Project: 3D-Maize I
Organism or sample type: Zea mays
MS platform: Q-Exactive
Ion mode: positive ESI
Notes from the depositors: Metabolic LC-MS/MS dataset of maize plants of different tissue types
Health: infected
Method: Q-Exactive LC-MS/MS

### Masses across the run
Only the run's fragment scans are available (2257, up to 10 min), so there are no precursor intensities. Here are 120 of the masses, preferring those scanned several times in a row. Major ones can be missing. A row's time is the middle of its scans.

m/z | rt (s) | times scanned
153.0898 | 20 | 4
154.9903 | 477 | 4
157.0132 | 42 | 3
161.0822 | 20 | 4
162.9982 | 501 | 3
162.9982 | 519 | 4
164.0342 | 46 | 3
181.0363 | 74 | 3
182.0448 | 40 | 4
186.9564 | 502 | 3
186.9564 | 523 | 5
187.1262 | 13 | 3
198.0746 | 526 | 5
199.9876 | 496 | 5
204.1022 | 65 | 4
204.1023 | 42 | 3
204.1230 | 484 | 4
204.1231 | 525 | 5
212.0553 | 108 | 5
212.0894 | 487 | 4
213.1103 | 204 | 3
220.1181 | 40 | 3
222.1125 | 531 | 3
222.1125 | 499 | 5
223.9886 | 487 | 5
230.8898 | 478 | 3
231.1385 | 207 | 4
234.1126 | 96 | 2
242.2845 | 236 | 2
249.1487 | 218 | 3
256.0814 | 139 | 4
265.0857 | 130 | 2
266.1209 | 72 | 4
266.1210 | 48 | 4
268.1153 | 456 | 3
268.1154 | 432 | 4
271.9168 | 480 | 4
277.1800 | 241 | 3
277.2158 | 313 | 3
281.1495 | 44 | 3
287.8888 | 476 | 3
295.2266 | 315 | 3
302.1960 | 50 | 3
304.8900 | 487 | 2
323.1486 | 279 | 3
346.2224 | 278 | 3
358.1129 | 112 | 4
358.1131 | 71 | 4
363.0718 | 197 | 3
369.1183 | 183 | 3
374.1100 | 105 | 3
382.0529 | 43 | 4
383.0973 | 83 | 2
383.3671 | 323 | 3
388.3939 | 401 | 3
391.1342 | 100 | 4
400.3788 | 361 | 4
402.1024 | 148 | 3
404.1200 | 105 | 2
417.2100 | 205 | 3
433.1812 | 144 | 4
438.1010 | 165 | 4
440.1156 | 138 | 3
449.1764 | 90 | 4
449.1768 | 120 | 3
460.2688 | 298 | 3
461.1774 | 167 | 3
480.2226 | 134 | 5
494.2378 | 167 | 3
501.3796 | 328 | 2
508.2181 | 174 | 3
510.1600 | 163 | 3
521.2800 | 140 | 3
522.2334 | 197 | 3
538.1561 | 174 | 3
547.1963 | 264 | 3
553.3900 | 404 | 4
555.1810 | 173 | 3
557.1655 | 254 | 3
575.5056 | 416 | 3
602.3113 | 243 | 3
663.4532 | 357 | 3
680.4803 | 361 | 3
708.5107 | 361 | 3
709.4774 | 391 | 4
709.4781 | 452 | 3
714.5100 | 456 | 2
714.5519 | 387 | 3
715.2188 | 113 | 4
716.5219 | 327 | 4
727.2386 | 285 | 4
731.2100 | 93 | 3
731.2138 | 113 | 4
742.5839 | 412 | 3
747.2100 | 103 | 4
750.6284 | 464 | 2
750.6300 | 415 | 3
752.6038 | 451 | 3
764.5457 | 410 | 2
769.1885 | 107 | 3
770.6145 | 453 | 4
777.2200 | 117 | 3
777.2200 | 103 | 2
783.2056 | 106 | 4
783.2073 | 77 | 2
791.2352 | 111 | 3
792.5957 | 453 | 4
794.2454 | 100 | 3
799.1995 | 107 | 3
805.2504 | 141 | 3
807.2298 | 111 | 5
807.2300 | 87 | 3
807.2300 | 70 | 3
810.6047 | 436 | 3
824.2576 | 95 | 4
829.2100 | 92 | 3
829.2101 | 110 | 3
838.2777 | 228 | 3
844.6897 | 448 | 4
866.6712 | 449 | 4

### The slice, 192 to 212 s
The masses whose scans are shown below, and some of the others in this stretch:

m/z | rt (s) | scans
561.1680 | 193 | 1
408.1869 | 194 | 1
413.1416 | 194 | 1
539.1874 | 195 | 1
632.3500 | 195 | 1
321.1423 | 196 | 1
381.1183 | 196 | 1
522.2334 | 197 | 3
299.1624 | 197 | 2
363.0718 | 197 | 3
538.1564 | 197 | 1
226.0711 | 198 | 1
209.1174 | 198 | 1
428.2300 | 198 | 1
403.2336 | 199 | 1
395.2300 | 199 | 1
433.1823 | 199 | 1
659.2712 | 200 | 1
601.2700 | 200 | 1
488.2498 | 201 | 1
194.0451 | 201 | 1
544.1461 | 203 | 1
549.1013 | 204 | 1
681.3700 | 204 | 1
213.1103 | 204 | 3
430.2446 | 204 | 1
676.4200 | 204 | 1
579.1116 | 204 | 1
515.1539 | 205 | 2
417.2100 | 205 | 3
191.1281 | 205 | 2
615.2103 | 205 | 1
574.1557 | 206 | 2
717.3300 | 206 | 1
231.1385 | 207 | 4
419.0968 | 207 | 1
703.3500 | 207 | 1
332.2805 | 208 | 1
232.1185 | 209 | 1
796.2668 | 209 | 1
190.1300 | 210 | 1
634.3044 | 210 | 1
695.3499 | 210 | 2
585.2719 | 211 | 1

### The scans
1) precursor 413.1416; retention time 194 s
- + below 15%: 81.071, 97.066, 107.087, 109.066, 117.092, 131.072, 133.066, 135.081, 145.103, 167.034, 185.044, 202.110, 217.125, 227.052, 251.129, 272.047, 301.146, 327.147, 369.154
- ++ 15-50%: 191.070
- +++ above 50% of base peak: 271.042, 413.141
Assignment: Ion formula probably C17H26NaO10+. A better scan would help confirm this.

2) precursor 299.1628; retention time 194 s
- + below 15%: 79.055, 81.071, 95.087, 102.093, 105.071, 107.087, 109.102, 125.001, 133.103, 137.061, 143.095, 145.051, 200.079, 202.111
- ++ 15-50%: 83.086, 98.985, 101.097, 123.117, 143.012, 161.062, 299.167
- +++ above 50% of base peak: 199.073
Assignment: Assigned ions: 199.073 C6H16O5P+, 101.097 C6H13O+, 83.086 C6H11+. Tentatively Bis(2-butoxyethyl) hydrogen phosphate, CCCCOCCOP(=O)(O)OCCOCCCC or a related isomer (C12H27O6P, [M+H]+).
Possible structures for C12H27O6P [M+H]+ (probability):
- Bis(2-butoxyethyl) hydrogen phosphate, CCCCOCCOP(=O)(O)OCCOCCCC (37%)
- none of these (63%)

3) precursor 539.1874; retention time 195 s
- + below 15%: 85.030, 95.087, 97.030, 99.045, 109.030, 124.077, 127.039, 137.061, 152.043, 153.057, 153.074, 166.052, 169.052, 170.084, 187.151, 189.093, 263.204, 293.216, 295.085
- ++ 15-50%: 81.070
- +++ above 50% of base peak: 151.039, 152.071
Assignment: Small ions: 152.071 C8H10NO2+, 127.039 C6H7O3+, 81.070 C6H9+. No formula scored well. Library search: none.

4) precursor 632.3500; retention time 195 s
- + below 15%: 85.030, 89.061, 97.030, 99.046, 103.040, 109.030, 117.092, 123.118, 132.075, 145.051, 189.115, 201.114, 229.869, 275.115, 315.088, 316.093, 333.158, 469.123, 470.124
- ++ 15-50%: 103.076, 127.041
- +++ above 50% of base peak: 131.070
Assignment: Small ions: 145.051 C7H5N4+, 131.070 C6H11O3+, 103.076 C5H11O2+. No formula scored well. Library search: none.

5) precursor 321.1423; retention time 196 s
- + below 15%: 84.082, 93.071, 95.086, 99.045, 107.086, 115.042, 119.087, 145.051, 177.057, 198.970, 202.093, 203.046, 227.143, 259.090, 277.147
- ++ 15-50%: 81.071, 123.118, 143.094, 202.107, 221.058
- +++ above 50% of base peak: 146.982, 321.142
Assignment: Small ions: 145.051 C7H5N4+, 95.086 C7H11+. No formula scored well. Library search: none.

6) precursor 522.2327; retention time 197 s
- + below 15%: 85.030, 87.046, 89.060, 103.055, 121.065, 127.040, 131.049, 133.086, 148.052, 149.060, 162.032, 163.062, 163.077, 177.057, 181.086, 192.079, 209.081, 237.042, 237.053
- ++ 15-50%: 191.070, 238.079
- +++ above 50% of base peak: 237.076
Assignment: Likely formula C26H32O10 ([M+NH4]+, ion C26H36NO10+). A better scan would help confirm this.

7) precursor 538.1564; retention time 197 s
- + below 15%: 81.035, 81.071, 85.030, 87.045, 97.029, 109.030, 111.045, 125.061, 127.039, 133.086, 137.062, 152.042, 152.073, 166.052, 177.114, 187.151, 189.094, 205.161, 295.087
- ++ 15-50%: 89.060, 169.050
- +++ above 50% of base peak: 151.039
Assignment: Composition C24H28NO13+; not identified further. A better scan would help confirm this.

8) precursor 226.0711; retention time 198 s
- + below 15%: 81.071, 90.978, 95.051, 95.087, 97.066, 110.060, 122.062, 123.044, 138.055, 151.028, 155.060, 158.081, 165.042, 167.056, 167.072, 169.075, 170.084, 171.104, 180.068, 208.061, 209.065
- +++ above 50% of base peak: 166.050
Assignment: Precursor loses H2O to 208.061, C2H4O2 to 166.050. Tentatively HDMBOA, COc1ccc2c(c1)OC(O)C(=O)N2OC or a related isomer (C10H11NO5, [M+H]+). A better scan would help confirm this.
Possible structures for C10H11NO5 [M+H]+ (probability):
- HDMBOA, COc1ccc2c(c1)OC(O)C(=O)N2OC (25%)
- none of these (75%)

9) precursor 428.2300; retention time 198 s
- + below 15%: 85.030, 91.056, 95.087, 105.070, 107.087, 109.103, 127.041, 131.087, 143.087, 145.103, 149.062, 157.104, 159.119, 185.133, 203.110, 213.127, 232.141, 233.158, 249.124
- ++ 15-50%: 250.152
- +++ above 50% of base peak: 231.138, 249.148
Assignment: Ion formula probably C21H34NO8+. A better scan would help confirm this.

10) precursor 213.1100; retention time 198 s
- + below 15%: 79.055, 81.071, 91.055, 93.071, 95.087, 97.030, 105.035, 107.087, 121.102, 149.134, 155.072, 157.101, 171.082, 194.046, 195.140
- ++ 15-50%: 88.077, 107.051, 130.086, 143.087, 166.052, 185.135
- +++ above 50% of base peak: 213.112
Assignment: No formula scored well. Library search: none.

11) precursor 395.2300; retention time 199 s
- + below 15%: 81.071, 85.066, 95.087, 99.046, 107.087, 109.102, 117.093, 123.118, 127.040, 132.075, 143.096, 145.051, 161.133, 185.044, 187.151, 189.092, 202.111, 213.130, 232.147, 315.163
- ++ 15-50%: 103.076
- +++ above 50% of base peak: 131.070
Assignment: Small ions: 131.070 C6H11O3+, 103.076 C5H11O2+. No formula scored well. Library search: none.

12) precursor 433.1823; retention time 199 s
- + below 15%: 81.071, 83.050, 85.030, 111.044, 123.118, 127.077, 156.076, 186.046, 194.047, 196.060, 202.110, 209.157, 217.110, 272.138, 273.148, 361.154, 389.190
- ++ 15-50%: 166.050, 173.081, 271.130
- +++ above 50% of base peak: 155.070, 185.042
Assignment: Precursor loses C6H10O5 to 271.130. Small ions: 155.070 C8H11O3+, 111.044 C6H7O2+. No formula scored well. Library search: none.

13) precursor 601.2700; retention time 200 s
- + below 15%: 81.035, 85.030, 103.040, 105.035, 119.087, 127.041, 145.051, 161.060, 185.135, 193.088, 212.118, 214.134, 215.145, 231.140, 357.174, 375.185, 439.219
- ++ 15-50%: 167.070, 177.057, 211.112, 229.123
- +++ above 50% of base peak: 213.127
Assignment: Precursor loses C6H10O5 to 439.219. Small ions: 145.051 C7H5N4+. No formula scored well. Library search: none.

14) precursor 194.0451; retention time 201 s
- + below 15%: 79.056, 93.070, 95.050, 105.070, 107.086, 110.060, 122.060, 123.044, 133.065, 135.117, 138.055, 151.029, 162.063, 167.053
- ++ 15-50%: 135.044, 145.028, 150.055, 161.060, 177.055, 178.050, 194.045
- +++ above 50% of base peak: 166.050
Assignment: Precursor loses CO to 166.050, CO2 to 150.055. Fragments: 166.050 C8H8NO3+, 150.055 C8H8NO2+, 135.044 C8H7O2+, 123.044 C7H7O2+, 110.060 C6H8NO+, 95.050 C6H7O+. Composition C9H8NO4+; not identified further.

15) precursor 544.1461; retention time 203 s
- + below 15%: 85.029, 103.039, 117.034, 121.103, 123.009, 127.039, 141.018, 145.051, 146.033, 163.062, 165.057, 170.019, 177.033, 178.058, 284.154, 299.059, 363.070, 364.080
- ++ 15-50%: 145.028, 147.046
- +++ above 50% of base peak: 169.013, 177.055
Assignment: Assigned product ions: 177.055 C10H9O3+, 169.013 C7H5O5+, 145.028 C9H5O2+, 141.018 C6H5O4+, 127.039 C6H7O3+, 103.039 C4H7O3+. Likely formula C26H22O12 ([M+NH4]+, ion C26H26NO12+).

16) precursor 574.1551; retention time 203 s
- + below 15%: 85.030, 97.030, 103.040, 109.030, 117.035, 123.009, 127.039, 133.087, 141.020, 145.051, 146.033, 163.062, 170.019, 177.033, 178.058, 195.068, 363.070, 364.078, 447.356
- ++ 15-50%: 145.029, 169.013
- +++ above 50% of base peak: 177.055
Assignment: Fragments: 177.055 C10H9O3+, 169.013 C7H5O5+, 145.029 C9H5O2+. Ion formula probably C27H28NO13+.

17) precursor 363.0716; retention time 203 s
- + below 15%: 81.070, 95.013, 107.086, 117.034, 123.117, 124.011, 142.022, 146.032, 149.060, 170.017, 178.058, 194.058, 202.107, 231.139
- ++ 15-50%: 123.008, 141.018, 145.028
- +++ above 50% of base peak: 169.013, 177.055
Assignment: Assigned ions: 177.055 C10H9O3+, 169.013 C7H5O5+, 145.028 C9H5O2+, 141.018 C6H5O4+, 117.034 C8H5O+. Ion formula probably C17H15O9+. Possibly formed in the source.

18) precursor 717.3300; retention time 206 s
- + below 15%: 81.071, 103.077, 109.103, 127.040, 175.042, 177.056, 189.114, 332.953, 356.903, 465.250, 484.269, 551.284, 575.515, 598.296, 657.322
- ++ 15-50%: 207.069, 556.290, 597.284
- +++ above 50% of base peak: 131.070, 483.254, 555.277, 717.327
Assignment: Precursor loses C6H10O5 to 555.277. Small ions: 131.070 C6H11O3+. No formula scored well. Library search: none.

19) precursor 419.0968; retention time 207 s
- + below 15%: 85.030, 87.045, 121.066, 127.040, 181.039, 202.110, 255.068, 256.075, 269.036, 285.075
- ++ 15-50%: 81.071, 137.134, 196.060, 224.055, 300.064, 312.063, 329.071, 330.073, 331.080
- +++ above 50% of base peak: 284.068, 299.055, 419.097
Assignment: Composition C20H19O10+; not identified further. A better scan would help confirm this.

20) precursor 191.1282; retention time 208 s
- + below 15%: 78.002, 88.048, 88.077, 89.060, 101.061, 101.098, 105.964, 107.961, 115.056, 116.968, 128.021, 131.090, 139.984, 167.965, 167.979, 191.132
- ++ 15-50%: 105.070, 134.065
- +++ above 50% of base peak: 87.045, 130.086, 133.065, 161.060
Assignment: Peaks explained: 105.070 C8H9+, 101.061 C5H9O2+, 89.060 C4H9O2+, 87.045 C4H7O2+. Likely formula C9H18O4 ([M+H]+, ion C9H19O4+). Some main peaks are unassigned, so the spectrum may be mixed.

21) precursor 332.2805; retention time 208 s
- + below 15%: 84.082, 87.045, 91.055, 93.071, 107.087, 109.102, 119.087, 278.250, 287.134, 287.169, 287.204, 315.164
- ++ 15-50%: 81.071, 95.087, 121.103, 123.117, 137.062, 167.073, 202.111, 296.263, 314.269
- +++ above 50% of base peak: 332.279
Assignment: Precursor loses 3 H2O to 278.250. Ion formula probably C18H38NO4+. A better scan would help confirm this.

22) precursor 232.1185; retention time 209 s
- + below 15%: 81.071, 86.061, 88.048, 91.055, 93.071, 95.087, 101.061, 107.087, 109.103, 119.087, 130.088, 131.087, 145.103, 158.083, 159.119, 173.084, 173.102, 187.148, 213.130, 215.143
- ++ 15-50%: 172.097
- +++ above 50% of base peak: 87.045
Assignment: Precursor loses C2H4O2 to 172.097. Ion formula probably C10H18NO5+. This ion alone may not settle the call.

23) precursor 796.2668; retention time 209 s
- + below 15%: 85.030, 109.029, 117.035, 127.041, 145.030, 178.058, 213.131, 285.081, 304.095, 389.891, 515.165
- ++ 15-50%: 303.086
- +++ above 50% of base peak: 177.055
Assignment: Fragment formulas: 303.086 C16H15O6+, 177.055 C10H9O3+, 109.029 C6H5O2+. Likely formula C36H42O19 ([M+NH4]+, ion C36H46NO19+). Likely class: Carboxylic acids and derivatives.
Possible structures for C36H42O19 [M+NH4]+ (probability):
- Smilaside a, COc1cc(C=CC(=O)OCC2OC(CO)(OC3OC(COC(C)=O)C(OC(C)=O)C(O)C3O)C(OC(=O)C=Cc3ccc(O)c(OC)c3)C2O)ccc1O (13%)
- COc1cc(C=CC(=O)OCC2OC(CO)(OC3OC(COC(C)=O)C(O)C(O)C3OC(C)=O)C(OC(=O)C=Cc3ccc(O)c(OC)c3)C2O)ccc1O (8%)
- COc1cc(C=CC(=O)OCC2OC(CO)(OC3OC(COC(C)=O)C(O)C(OC(C)=O)C3O)C(OC(=O)C=Cc3ccc(O)c(OC)c3)C2O)ccc1O (3%)
- none of these (76%)

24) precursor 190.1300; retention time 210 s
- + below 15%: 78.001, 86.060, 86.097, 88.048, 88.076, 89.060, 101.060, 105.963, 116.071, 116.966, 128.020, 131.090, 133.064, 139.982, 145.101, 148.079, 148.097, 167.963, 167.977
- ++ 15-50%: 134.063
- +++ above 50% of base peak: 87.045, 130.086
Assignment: Small ions: 130.086 C6H12NO2+. No formula scored well. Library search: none.

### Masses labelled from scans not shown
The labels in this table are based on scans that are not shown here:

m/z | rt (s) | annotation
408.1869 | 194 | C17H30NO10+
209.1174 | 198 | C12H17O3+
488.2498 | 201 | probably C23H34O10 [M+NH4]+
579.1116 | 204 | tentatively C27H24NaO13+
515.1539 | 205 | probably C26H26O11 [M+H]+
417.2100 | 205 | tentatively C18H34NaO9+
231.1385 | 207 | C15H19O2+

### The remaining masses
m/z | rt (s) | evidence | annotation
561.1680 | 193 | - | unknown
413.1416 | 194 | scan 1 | tentatively C17H26NaO10+
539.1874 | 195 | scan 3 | unknown
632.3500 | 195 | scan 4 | unknown
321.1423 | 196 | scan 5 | unknown
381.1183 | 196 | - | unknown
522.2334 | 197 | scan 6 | probably C26H32O10 [M+NH4]+
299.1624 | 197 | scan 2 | tentatively Bis(2-butoxyethyl) hydrogen phosphate or an isomer, C12H27O6P [M+H]+, usually a lab contaminant
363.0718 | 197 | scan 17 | tentatively C17H15O9+
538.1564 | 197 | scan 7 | probably C24H28NO13+
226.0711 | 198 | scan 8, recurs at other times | tentatively HDMBOA or an isomer, C10H11NO5 [M+H]+ (perhaps background, or a peak's tail)
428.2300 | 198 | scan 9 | tentatively C21H34NO8+
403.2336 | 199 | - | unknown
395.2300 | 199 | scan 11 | unknown
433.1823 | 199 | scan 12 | unknown
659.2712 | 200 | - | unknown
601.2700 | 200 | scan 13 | unknown
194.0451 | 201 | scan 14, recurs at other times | C9H8NO4+ (perhaps background, or a peak's tail)
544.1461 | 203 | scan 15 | probably C26H22O12 [M+NH4]+
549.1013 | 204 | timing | probably [M+Na]+ of the molecule that gives 544.1461 (C26H22O12)
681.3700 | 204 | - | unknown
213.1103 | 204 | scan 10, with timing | probably [M+Na]+ of the molecule that gives 191.1281 (C9H18O4)
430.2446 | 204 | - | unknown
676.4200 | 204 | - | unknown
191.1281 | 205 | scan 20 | probably C9H18O4 [M+H]+ (the spectrum may be mixed)
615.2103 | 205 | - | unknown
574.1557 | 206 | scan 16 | tentatively C27H28NO13+
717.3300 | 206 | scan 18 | unknown
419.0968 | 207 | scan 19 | probably C20H19O10+
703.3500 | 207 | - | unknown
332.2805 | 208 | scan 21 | tentatively C18H38NO4+
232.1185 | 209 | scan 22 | tentatively C10H18NO5+
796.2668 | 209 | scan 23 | probably C36H42O19 [M+NH4]+
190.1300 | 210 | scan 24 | unknown
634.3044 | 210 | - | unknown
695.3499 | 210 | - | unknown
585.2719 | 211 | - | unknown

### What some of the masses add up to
- At 203 s, 2 masses probably come from one molecule, C26H22O12: 544.1461 [M+NH4]+ and 549.1013 [M+Na]+.
- At 205 s, 2 masses probably come from one molecule, C9H18O4: 191.1281 [M+H]+ and 213.1103 [M+Na]+.